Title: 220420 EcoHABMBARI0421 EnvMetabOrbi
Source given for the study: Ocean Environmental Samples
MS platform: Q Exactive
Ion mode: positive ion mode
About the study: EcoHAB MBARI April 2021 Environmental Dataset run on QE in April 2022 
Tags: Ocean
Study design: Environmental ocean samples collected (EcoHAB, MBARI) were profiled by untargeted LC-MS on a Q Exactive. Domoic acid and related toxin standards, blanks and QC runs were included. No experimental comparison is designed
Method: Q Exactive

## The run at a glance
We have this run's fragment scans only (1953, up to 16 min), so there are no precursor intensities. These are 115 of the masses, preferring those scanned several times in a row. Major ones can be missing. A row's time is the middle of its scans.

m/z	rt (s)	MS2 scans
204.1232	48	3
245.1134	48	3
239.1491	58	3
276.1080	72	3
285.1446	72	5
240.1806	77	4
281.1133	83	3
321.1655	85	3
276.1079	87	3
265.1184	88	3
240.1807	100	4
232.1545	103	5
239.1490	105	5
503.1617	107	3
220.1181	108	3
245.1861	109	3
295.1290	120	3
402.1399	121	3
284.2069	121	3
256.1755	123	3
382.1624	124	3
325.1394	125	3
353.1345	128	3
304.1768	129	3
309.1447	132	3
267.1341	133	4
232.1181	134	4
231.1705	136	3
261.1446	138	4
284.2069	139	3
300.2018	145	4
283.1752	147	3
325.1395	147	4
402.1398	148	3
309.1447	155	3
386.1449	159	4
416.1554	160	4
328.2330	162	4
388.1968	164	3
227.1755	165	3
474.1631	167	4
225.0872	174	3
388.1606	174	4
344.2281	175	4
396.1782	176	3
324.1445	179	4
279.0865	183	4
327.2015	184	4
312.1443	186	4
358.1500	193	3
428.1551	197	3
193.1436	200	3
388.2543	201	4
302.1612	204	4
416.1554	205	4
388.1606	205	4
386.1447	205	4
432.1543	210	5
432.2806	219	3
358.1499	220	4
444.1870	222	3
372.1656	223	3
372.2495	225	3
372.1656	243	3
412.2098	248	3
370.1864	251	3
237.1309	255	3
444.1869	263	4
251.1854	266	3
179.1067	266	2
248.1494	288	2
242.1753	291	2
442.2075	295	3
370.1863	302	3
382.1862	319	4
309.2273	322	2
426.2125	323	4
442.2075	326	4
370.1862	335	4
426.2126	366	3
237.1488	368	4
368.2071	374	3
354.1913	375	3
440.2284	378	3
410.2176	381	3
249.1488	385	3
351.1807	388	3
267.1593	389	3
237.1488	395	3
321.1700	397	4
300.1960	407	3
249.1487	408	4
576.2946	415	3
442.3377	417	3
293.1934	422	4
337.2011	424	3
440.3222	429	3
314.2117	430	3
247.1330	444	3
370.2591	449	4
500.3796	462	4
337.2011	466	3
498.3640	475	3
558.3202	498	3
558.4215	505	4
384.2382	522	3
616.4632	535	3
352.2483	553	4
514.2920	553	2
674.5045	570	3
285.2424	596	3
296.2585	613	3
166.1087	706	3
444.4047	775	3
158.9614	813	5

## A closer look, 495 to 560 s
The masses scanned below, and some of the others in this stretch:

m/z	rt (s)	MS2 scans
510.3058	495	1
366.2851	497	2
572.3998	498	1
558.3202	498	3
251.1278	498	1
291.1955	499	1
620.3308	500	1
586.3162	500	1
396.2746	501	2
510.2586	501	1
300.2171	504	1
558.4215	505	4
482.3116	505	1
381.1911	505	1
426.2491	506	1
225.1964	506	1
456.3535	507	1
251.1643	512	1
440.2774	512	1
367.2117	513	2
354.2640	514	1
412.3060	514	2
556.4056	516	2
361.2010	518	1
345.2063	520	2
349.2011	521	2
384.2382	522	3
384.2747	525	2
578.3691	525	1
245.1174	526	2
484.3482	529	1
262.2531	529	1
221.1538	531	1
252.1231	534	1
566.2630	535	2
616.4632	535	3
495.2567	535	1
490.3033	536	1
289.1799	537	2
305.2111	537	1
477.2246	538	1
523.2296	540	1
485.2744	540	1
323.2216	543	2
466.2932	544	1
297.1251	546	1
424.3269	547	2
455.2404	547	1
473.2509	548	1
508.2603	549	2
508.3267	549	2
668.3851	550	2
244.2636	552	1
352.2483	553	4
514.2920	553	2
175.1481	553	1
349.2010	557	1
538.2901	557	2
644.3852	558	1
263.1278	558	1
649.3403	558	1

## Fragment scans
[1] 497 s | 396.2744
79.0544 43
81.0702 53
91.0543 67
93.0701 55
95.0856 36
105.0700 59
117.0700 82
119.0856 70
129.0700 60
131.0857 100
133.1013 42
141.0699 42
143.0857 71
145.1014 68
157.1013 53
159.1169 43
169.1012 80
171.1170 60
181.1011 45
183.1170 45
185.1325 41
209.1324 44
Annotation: The ion is C22H38NO5+. Estimated probability 1.00.
Peak assignments: m/z 79.0544 C6H7+; m/z 81.0702 C6H9+; m/z 91.0543 C7H7+; m/z 93.0701 C7H9+; m/z 95.0856 C7H11+; m/z 105.0700 C8H9+; m/z 117.0700 C9H9+; m/z 119.0856 C9H11+; m/z 129.0700 C10H9+; m/z 131.0857 C10H11+; m/z 133.1013 C10H13+; m/z 141.0699 C11H9+; m/z 143.0857 C11H11+; m/z 145.1014 C11H13+; m/z 157.1013 C12H13+; m/z 159.1169 C12H15+; m/z 169.1012 C13H13+; m/z 171.1170 C13H15+; m/z 181.1011 C14H13+; m/z 183.1170 C14H15+; m/z 185.1325 C14H17+; m/z 209.1324 C16H17+

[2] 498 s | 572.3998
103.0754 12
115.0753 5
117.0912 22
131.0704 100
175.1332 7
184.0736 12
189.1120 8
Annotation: Ion C27H58NO11+, likely [M+NH4]+ of C27H54O11; structure open. Estimated probability 0.98.
Peak assignments: m/z 103.0754 C5H11O2+; m/z 115.0753 C6H11O2+; m/z 117.0912 C6H13O2+; m/z 131.0704 C6H11O3+; m/z 175.1332 C9H19O3+; m/z 189.1120 C9H17O4+
Possible structures for C27H54O11 [M+NH4]+ (probability): CC(O)COC(C)COC(C)COC(C)COC(C)COC(C)COC(C)COC(C)COC(C)C(=O)O (in silico): 0.21; CC(O)COC(C)COC(C)COC(C)C(=O)OC(C)COC(C)COC(C)COC(C)COC(C)CO: 0.06; CC(O)COC(C)COC(C)COC(C)COC(C)COC(C)COC(C)COC(C)COCCC(=O)O: 0.04; none of these: 0.69

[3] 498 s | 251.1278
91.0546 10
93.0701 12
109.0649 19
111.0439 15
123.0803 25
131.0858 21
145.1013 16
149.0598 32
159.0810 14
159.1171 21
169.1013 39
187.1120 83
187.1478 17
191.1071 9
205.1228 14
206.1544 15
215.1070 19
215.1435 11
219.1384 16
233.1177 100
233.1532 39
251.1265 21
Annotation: Ion C14H19O4+, likely [M+H]+ of C14H18O4; structure open. Estimated probability 0.84.
Peak assignments: m/z 91.0546 C7H7+; m/z 93.0701 C7H9+; m/z 109.0649 C7H9O+; m/z 111.0439 C6H7O2+; m/z 123.0803 C8H11O+; m/z 131.0858 C10H11+; m/z 145.1013 C11H13+; m/z 149.0598 C9H9O2+; m/z 159.0810 C11H11O+ loss of C3H8O3; m/z 159.1171 C12H15+ loss of C2H4O4; m/z 169.1013 C13H13+; m/z 187.1120 C13H15O+ loss of CH2O2 + H2O; m/z 191.1071 C12H15O2+ loss of C2H4O2; m/z 205.1228 C13H17O2+ loss of CH2O2; m/z 215.1070 C14H15O2+ loss of 2 H2O; m/z 233.1177 C14H17O3+ loss of H2O; m/z 251.1265 C14H19O4+ precursor

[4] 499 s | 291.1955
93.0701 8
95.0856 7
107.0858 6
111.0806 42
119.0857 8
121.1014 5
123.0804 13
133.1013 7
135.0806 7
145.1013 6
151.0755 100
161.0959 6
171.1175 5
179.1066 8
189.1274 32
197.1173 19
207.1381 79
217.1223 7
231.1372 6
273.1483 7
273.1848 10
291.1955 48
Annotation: The ion is C18H27O3+. Estimated probability 0.99.
Peak assignments: m/z 93.0701 C7H9+; m/z 95.0856 C7H11+; m/z 107.0858 C8H11+; m/z 111.0806 C7H11O+; m/z 119.0857 C9H11+; m/z 121.1014 C9H13+; m/z 123.0804 C8H11O+; m/z 133.1013 C10H13+; m/z 135.0806 C9H11O+; m/z 145.1013 C11H13+; m/z 151.0755 C9H11O2+; m/z 161.0959 C11H13O+; m/z 171.1175 C13H15+; m/z 179.1066 C11H15O2+; m/z 189.1274 C13H17O+; m/z 197.1173 C11H17O3+ loss of C7H10; m/z 207.1381 C13H19O2+ loss of C5H8O; m/z 217.1223 C14H17O2+ loss of C4H10O; m/z 273.1848 C18H25O2+ loss of H2O; m/z 291.1955 C18H27O3+ precursor

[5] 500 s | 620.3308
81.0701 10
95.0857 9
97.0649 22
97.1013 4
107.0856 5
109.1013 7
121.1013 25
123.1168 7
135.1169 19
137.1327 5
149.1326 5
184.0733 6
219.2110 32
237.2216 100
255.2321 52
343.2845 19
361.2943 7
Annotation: Low-mass fragments fit 149.1326 C11H17+, 137.1327 C10H17+, 135.1169 C10H15+, 123.1168 C9H15+, 121.1013 C9H13+, 109.1013 C8H13+, 107.0856 C8H11+, 97.0649 C6H9O+, 95.0857 C7H11+, 81.0701 C6H9+. Formula candidates: C33H47N3NaO7+ 0.11. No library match.

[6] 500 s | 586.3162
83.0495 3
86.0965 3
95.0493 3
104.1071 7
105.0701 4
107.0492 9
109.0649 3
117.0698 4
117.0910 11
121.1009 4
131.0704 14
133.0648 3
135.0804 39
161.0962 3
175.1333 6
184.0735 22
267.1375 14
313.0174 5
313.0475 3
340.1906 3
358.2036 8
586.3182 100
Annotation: Low-mass fragments fit 135.0804 C9H11O+, 131.0704 C6H11O3+, 121.1009 C9H13+, 117.0910 C6H13O2+, 117.0698 C9H9+, 109.0649 C7H9O+, 107.0492 C7H7O+, 105.0701 C8H9+, 104.1071 C5H14NO+, 95.0493 C6H7O+, 86.0965 C5H12N+, 83.0495 C5H7O+. No formula scored well. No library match.

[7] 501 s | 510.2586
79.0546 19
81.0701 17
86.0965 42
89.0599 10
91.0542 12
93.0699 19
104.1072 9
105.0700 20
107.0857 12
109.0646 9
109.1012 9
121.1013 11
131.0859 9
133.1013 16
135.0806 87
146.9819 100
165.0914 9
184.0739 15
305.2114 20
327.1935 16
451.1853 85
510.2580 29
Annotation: A weak lead: LPC 16:4, C24H42NO7P, [M+Na]+. A better scan would help confirm this. Estimated probability 0.58.
Peak assignments: m/z 79.0546 C6H7+; m/z 81.0701 C6H9+; m/z 86.0965 C5H12N+; m/z 91.0542 C7H7+; m/z 93.0699 C7H9+; m/z 104.1072 C5H14NO+; m/z 105.0700 C8H9+; m/z 107.0857 C8H11+; m/z 109.0646 C7H9O+; m/z 109.1012 C8H13+; m/z 121.1013 C9H13+; m/z 131.0859 C10H11+; m/z 133.1013 C10H13+; m/z 135.0806 C9H11O+; m/z 146.9819 C2H5NaO4P+; m/z 165.0914 C10H13O2+; m/z 305.2114 C19H29O3+; m/z 451.1853 C21H33NaO7P+ loss of C3H9N; m/z 510.2580 C24H42NNaO7P+ precursor

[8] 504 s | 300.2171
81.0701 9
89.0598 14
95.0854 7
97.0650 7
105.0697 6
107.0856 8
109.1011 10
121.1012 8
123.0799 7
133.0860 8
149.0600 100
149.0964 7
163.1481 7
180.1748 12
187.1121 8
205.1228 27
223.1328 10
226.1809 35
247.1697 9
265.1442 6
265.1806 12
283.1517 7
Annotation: The ion is C16H30NO4+. Estimated probability 0.98.
Peak assignments: m/z 81.0701 C6H9+; m/z 95.0854 C7H11+; m/z 97.0650 C6H9O+; m/z 105.0697 C8H9+; m/z 107.0856 C8H11+; m/z 109.1011 C8H13+; m/z 121.1012 C9H13+; m/z 123.0799 C8H11O+; m/z 149.0600 C9H9O2+; m/z 149.0964 C10H13O+; m/z 163.1481 C12H19+; m/z 180.1748 C12H22N+; m/z 187.1121 C13H15O+; m/z 205.1228 C13H17O2+; m/z 223.1328 C13H19O3+; m/z 226.1809 C13H24NO2+ loss of C3H6O2; m/z 247.1697 C16H23O2+ loss of 2 H2O + NH3; m/z 265.1806 C16H25O3+ loss of H2O + NH3

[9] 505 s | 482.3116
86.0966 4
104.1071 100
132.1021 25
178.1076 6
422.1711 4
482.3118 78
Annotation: Best ion formula, uncertain: C26H44NO7+. A better scan would help confirm this. Estimated probability 0.87.
Peak assignments: m/z 86.0966 C5H12N+; m/z 104.1071 C5H14NO+; m/z 132.1021 C6H14NO2+; m/z 178.1076 C7H16NO4+; m/z 482.3118 C26H44NO7+ precursor

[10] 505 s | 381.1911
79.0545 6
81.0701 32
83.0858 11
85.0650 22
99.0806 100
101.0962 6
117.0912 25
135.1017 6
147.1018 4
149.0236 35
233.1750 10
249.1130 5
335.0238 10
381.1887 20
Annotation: Best ion formula, uncertain: C20H29O7+. Estimated probability 0.85.
Peak assignments: m/z 79.0545 C6H7+; m/z 81.0701 C6H9+; m/z 83.0858 C6H11+; m/z 85.0650 C5H9O+; m/z 99.0806 C6H11O+; m/z 101.0962 C6H13O+; m/z 117.0912 C6H13O2+; m/z 135.1017 C6H15O3+; m/z 147.1018 C7H15O3+; m/z 149.0236 C8H5O3+; m/z 233.1750 C12H25O4+; m/z 249.1130 C14H17O4+; m/z 381.1887 C20H29O7+ precursor

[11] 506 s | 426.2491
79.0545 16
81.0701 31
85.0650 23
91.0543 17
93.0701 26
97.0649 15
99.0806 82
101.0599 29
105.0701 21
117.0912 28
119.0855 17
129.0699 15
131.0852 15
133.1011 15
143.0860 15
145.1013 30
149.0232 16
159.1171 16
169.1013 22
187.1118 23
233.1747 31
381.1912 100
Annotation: Ion C22H36NO7+, likely [M+NH4]+ of C22H32O7; structure open. Estimated probability 0.90.
Peak assignments: m/z 79.0545 C6H7+; m/z 81.0701 C6H9+; m/z 85.0650 C5H9O+; m/z 91.0543 C7H7+; m/z 93.0701 C7H9+; m/z 97.0649 C6H9O+; m/z 99.0806 C6H11O+; m/z 101.0599 C5H9O2+; m/z 105.0701 C8H9+; m/z 117.0912 C6H13O2+; m/z 119.0855 C9H11+; m/z 129.0699 C10H9+; m/z 131.0852 C10H11+; m/z 133.1011 C10H13+; m/z 143.0860 C11H11+; m/z 145.1013 C11H13+; m/z 149.0232 C8H5O3+; m/z 159.1171 C12H15+; m/z 169.1013 C13H13+; m/z 187.1118 C13H15O+; m/z 233.1747 C12H25O4+; m/z 381.1912 C20H29O7+ loss of C2H7N
Possible structures for C22H32O7 [M+NH4]+ (probability): CC(=O)OC1C(O)C2C(C)C3=CC(=O)OC3(O)CC2C2(C)CCCC(C)(CO)C12: 0.20; none of these: 0.80

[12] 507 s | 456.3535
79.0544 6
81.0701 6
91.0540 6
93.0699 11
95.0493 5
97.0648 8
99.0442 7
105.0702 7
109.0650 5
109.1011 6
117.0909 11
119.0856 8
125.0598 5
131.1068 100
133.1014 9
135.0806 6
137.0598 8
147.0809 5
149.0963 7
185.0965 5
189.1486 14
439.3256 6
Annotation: Best ion formula, uncertain: C22H50NO8+. The call may need more than this one scan. Estimated probability 0.66.
Peak assignments: m/z 79.0544 C6H7+; m/z 81.0701 C6H9+; m/z 91.0540 C7H7+; m/z 93.0699 C7H9+; m/z 95.0493 C6H7O+; m/z 97.0648 C6H9O+; m/z 99.0442 C5H7O2+; m/z 105.0702 C8H9+; m/z 109.0650 C7H9O+; m/z 109.1011 C8H13+; m/z 117.0909 C6H13O2+; m/z 119.0856 C9H11+; m/z 125.0598 C7H9O2+; m/z 131.1068 C7H15O2+; m/z 133.1014 C10H13+; m/z 135.0806 C9H11O+; m/z 137.0598 C8H9O2+; m/z 147.0809 C10H11O+; m/z 149.0963 C10H13O+; m/z 185.0965 C13H13O+; m/z 189.1486 C10H21O3+

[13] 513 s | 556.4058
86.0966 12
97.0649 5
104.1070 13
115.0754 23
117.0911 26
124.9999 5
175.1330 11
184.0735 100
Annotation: Low-mass fragments fit 117.0911 C6H13O2+, 115.0754 C6H11O2+, 104.1070 C5H14NO+, 97.0649 C6H9O+, 86.0966 C5H12N+. No formula scored well. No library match.

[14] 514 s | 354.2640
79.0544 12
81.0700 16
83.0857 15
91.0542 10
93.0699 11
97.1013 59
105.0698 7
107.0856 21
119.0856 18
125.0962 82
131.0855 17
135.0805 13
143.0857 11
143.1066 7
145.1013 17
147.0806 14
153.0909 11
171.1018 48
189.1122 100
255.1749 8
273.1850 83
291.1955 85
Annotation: Ion C20H36NO4+, likely [M+NH4]+ of C20H32O4; structure open. Estimated probability 0.77.
Peak assignments: m/z 79.0544 C6H7+; m/z 81.0700 C6H9+; m/z 83.0857 C6H11+; m/z 91.0542 C7H7+; m/z 93.0699 C7H9+; m/z 97.1013 C7H13+; m/z 105.0698 C8H9+; m/z 107.0856 C8H11+; m/z 119.0856 C9H11+; m/z 125.0962 C8H13O+; m/z 131.0855 C10H11+; m/z 135.0805 C9H11O+; m/z 143.0857 C11H11+; m/z 143.1066 C8H15O2+; m/z 145.1013 C11H13+; m/z 147.0806 C10H11O+; m/z 153.0909 C9H13O2+; m/z 171.1018 C9H15O3+; m/z 189.1122 C9H17O4+; m/z 255.1749 C18H23O+; m/z 273.1850 C18H25O2+; m/z 291.1955 C18H27O3+

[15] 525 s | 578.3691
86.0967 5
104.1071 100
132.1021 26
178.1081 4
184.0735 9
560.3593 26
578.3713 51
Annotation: Best ion formula, uncertain: C32H52NO8+. Estimated probability 0.52.
Peak assignments: m/z 86.0967 C5H12N+; m/z 104.1071 C5H14NO+; m/z 132.1021 C6H14NO2+; m/z 178.1081 C7H16NO4+; m/z 560.3593 C32H50NO7+ loss of H2O; m/z 578.3713 C32H52NO8+ precursor

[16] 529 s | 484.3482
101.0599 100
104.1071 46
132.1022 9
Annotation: Low-mass fragments fit 132.1022 C6H14NO2+, 104.1071 C5H14NO+, 101.0599 C5H9O2+. Formula candidates: C23H50NO9+ 0.69. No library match.

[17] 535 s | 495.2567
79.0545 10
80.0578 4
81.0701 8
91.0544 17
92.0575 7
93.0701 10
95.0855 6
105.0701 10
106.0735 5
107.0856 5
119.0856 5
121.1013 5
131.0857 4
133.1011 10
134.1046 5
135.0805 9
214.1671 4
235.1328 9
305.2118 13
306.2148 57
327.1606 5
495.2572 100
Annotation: Best ion formula, uncertain: C24H40NaO9+. This ion alone may not settle the call. Estimated probability 0.64.
Peak assignments: m/z 79.0545 C6H7+; m/z 81.0701 C6H9+; m/z 91.0544 C7H7+; m/z 93.0701 C7H9+; m/z 95.0855 C7H11+; m/z 105.0701 C8H9+; m/z 107.0856 C8H11+; m/z 119.0856 C9H11+; m/z 121.1013 C9H13+; m/z 131.0857 C10H11+; m/z 133.1011 C10H13+; m/z 135.0805 C9H11O+; m/z 235.1328 C14H19O3+; m/z 305.2118 C19H29O3+; m/z 495.2572 C24H40NaO9+ precursor

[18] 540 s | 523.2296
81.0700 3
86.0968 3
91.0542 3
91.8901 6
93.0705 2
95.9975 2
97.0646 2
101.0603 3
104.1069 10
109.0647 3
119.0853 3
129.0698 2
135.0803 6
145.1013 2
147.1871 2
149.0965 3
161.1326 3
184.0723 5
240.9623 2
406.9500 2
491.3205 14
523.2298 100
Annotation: Low-mass fragments fit 161.1326 C12H17+, 149.0965 C10H13O+, 145.1013 C11H13+, 135.0803 C9H11O+, 129.0698 C10H9+, 119.0853 C9H11+, 109.0647 C7H9O+, 104.1069 C5H14NO+, 97.0646 C6H9O+, 91.0542 C7H7+, 86.0968 C5H12N+, 81.0700 C6H9+. No formula scored well. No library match.

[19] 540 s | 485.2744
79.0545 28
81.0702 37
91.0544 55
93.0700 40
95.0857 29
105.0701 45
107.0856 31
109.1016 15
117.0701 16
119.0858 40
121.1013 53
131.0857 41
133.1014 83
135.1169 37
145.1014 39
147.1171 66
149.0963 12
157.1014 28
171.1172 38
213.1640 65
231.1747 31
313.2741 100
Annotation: A weak lead: MGMG 16:4, C25H40O9, [M+H]+. A better scan would help confirm this. Estimated probability 0.56.
Peak assignments: m/z 79.0545 C6H7+; m/z 81.0702 C6H9+; m/z 91.0544 C7H7+; m/z 93.0700 C7H9+; m/z 95.0857 C7H11+; m/z 105.0701 C8H9+; m/z 107.0856 C8H11+; m/z 109.1016 C8H13+; m/z 117.0701 C9H9+; m/z 119.0858 C9H11+; m/z 121.1013 C9H13+; m/z 131.0857 C10H11+; m/z 133.1014 C10H13+; m/z 135.1169 C10H15+; m/z 145.1014 C11H13+; m/z 147.1171 C11H15+; m/z 149.0963 C10H13O+; m/z 157.1014 C12H13+; m/z 171.1172 C13H15+; m/z 213.1640 C16H21+; m/z 231.1747 C16H23O+; m/z 313.2741 C19H37O3+

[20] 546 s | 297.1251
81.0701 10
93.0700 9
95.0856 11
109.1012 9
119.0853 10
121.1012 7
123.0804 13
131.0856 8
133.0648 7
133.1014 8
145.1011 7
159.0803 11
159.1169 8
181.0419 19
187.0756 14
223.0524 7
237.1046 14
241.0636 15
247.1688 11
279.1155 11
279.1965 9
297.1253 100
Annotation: Precursor loses H2O to 279.1155, C4H8 to 241.0636, C2H4O2 to 237.1046. Low-mass fragments fit 159.1169 C12H15+, 159.0803 C11H11O+, 145.1011 C11H13+, 133.1014 C10H13+, 131.0856 C10H11+, 123.0804 C8H11O+, 121.1012 C9H13+, 119.0853 C9H11+, 109.1012 C8H13+, 95.0856 C7H11+, 93.0700 C7H9+, 81.0701 C6H9+. No formula scored well. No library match.

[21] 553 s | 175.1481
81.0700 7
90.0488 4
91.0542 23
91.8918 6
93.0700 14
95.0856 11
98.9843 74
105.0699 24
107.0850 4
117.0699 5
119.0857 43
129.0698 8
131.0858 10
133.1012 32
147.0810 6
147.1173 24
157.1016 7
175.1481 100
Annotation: The ion is C13H19+. Possibly formed in the source. Estimated probability 0.98.
Peak assignments: m/z 81.0700 C6H9+ loss of C7H10; m/z 91.0542 C7H7+ loss of C6H12; m/z 93.0700 C7H9+ loss of C6H10; m/z 95.0856 C7H11+ loss of C6H8; m/z 105.0699 C8H9+ loss of C5H10; m/z 107.0850 C8H11+ loss of C5H8; m/z 117.0699 C9H9+ loss of C4H10; m/z 119.0857 C9H11+ loss of C4H8; m/z 131.0858 C10H11+ loss of C3H8; m/z 133.1012 C10H13+ loss of C3H6; m/z 147.1173 C11H15+ loss of C2H4; m/z 175.1481 C13H19+ precursor

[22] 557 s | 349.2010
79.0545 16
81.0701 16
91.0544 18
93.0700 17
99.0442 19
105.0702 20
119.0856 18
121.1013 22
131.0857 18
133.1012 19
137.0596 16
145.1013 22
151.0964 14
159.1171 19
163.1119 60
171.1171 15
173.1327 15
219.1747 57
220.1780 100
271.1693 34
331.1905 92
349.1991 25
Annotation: Ion C20H29O5+, likely [M+H]+ of C20H28O5; structure open. Estimated probability 0.90.
Peak assignments: m/z 79.0545 C6H7+; m/z 81.0701 C6H9+; m/z 91.0544 C7H7+; m/z 93.0700 C7H9+; m/z 99.0442 C5H7O2+; m/z 105.0702 C8H9+; m/z 119.0856 C9H11+; m/z 121.1013 C9H13+; m/z 131.0857 C10H11+; m/z 133.1012 C10H13+; m/z 137.0596 C8H9O2+; m/z 145.1013 C11H13+; m/z 151.0964 C6H15O4+; m/z 159.1171 C12H15+; m/z 163.1119 C11H15O+; m/z 171.1171 C13H15+; m/z 173.1327 C13H17+; m/z 219.1747 C15H23O+; m/z 271.1693 C18H23O2+ loss of C2H6O3; m/z 331.1905 C20H27O4+ loss of H2O; m/z 349.1991 C20H29O5+ precursor

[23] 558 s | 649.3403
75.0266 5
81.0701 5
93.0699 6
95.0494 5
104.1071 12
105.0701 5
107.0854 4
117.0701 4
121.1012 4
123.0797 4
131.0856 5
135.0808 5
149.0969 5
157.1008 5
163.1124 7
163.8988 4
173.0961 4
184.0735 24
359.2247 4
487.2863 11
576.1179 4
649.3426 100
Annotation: Low-mass fragments fit 163.1124 C11H15O+, 135.0808 C9H11O+, 131.0856 C10H11+, 121.1012 C9H13+, 117.0701 C9H9+, 107.0854 C8H11+, 105.0701 C8H9+, 104.1071 C5H14NO+, 95.0494 C6H7O+, 93.0699 C7H9+, 81.0701 C6H9+. No formula scored well. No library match.

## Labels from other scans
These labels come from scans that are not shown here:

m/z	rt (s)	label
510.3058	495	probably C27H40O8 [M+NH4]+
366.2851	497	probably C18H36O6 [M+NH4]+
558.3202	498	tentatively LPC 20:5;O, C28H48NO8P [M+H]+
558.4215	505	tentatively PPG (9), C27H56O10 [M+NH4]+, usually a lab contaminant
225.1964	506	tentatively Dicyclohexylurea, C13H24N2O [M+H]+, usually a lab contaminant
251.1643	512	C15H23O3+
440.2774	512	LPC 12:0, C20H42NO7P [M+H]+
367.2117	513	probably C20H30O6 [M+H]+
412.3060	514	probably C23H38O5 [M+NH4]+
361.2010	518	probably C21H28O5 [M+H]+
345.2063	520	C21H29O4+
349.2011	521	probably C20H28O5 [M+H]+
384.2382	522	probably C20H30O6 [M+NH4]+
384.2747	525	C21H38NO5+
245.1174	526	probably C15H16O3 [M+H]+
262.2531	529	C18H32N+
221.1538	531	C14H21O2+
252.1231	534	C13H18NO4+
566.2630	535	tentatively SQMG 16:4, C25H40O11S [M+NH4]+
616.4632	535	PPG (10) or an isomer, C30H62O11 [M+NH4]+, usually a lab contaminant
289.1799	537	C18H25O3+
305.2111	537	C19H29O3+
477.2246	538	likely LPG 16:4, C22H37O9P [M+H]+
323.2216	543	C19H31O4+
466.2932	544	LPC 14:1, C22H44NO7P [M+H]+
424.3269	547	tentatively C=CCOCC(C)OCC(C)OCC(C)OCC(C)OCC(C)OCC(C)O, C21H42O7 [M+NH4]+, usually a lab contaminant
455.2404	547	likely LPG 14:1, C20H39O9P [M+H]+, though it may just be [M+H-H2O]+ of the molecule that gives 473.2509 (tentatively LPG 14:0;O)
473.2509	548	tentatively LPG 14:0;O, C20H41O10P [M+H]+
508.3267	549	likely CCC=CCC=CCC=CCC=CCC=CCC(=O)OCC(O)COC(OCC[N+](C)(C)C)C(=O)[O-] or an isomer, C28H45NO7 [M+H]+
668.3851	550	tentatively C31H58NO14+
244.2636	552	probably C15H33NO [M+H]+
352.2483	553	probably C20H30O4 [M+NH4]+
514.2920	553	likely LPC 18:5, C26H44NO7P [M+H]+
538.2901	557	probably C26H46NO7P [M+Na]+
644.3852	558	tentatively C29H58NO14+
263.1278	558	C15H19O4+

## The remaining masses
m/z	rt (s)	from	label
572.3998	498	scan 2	probably C27H54O11 [M+NH4]+
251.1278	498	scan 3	probably C14H18O4 [M+H]+
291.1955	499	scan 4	C18H27O3+
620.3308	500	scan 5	not assigned
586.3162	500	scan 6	not assigned
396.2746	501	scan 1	C22H38NO5+
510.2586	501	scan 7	tentatively LPC 16:4, C24H42NO7P [M+Na]+
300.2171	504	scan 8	C16H30NO4+
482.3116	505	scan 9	tentatively C26H44NO7+
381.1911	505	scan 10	tentatively C20H29O7+
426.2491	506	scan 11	probably C22H32O7 [M+NH4]+
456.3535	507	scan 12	tentatively C22H50NO8+
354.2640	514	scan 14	probably C20H32O4 [M+NH4]+
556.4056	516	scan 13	not assigned
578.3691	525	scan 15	tentatively C32H52NO8+
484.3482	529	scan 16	not assigned
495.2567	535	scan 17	tentatively C24H40NaO9+
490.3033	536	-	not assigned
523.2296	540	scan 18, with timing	probably [M+K]+ of the molecule that gives 485.2744 (tentatively MGMG 16:4)
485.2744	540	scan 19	tentatively MGMG 16:4, C25H40O9 [M+H]+
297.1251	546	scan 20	not assigned
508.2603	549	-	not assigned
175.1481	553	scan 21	C13H19+
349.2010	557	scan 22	probably C20H28O5 [M+H]+
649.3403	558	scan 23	not assigned

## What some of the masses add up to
- At 540 s, 2 masses probably come from one molecule, tentatively MGMG 16:4 (C25H40O9): 485.2744 [M+H]+ and 523.2296 [M+K]+.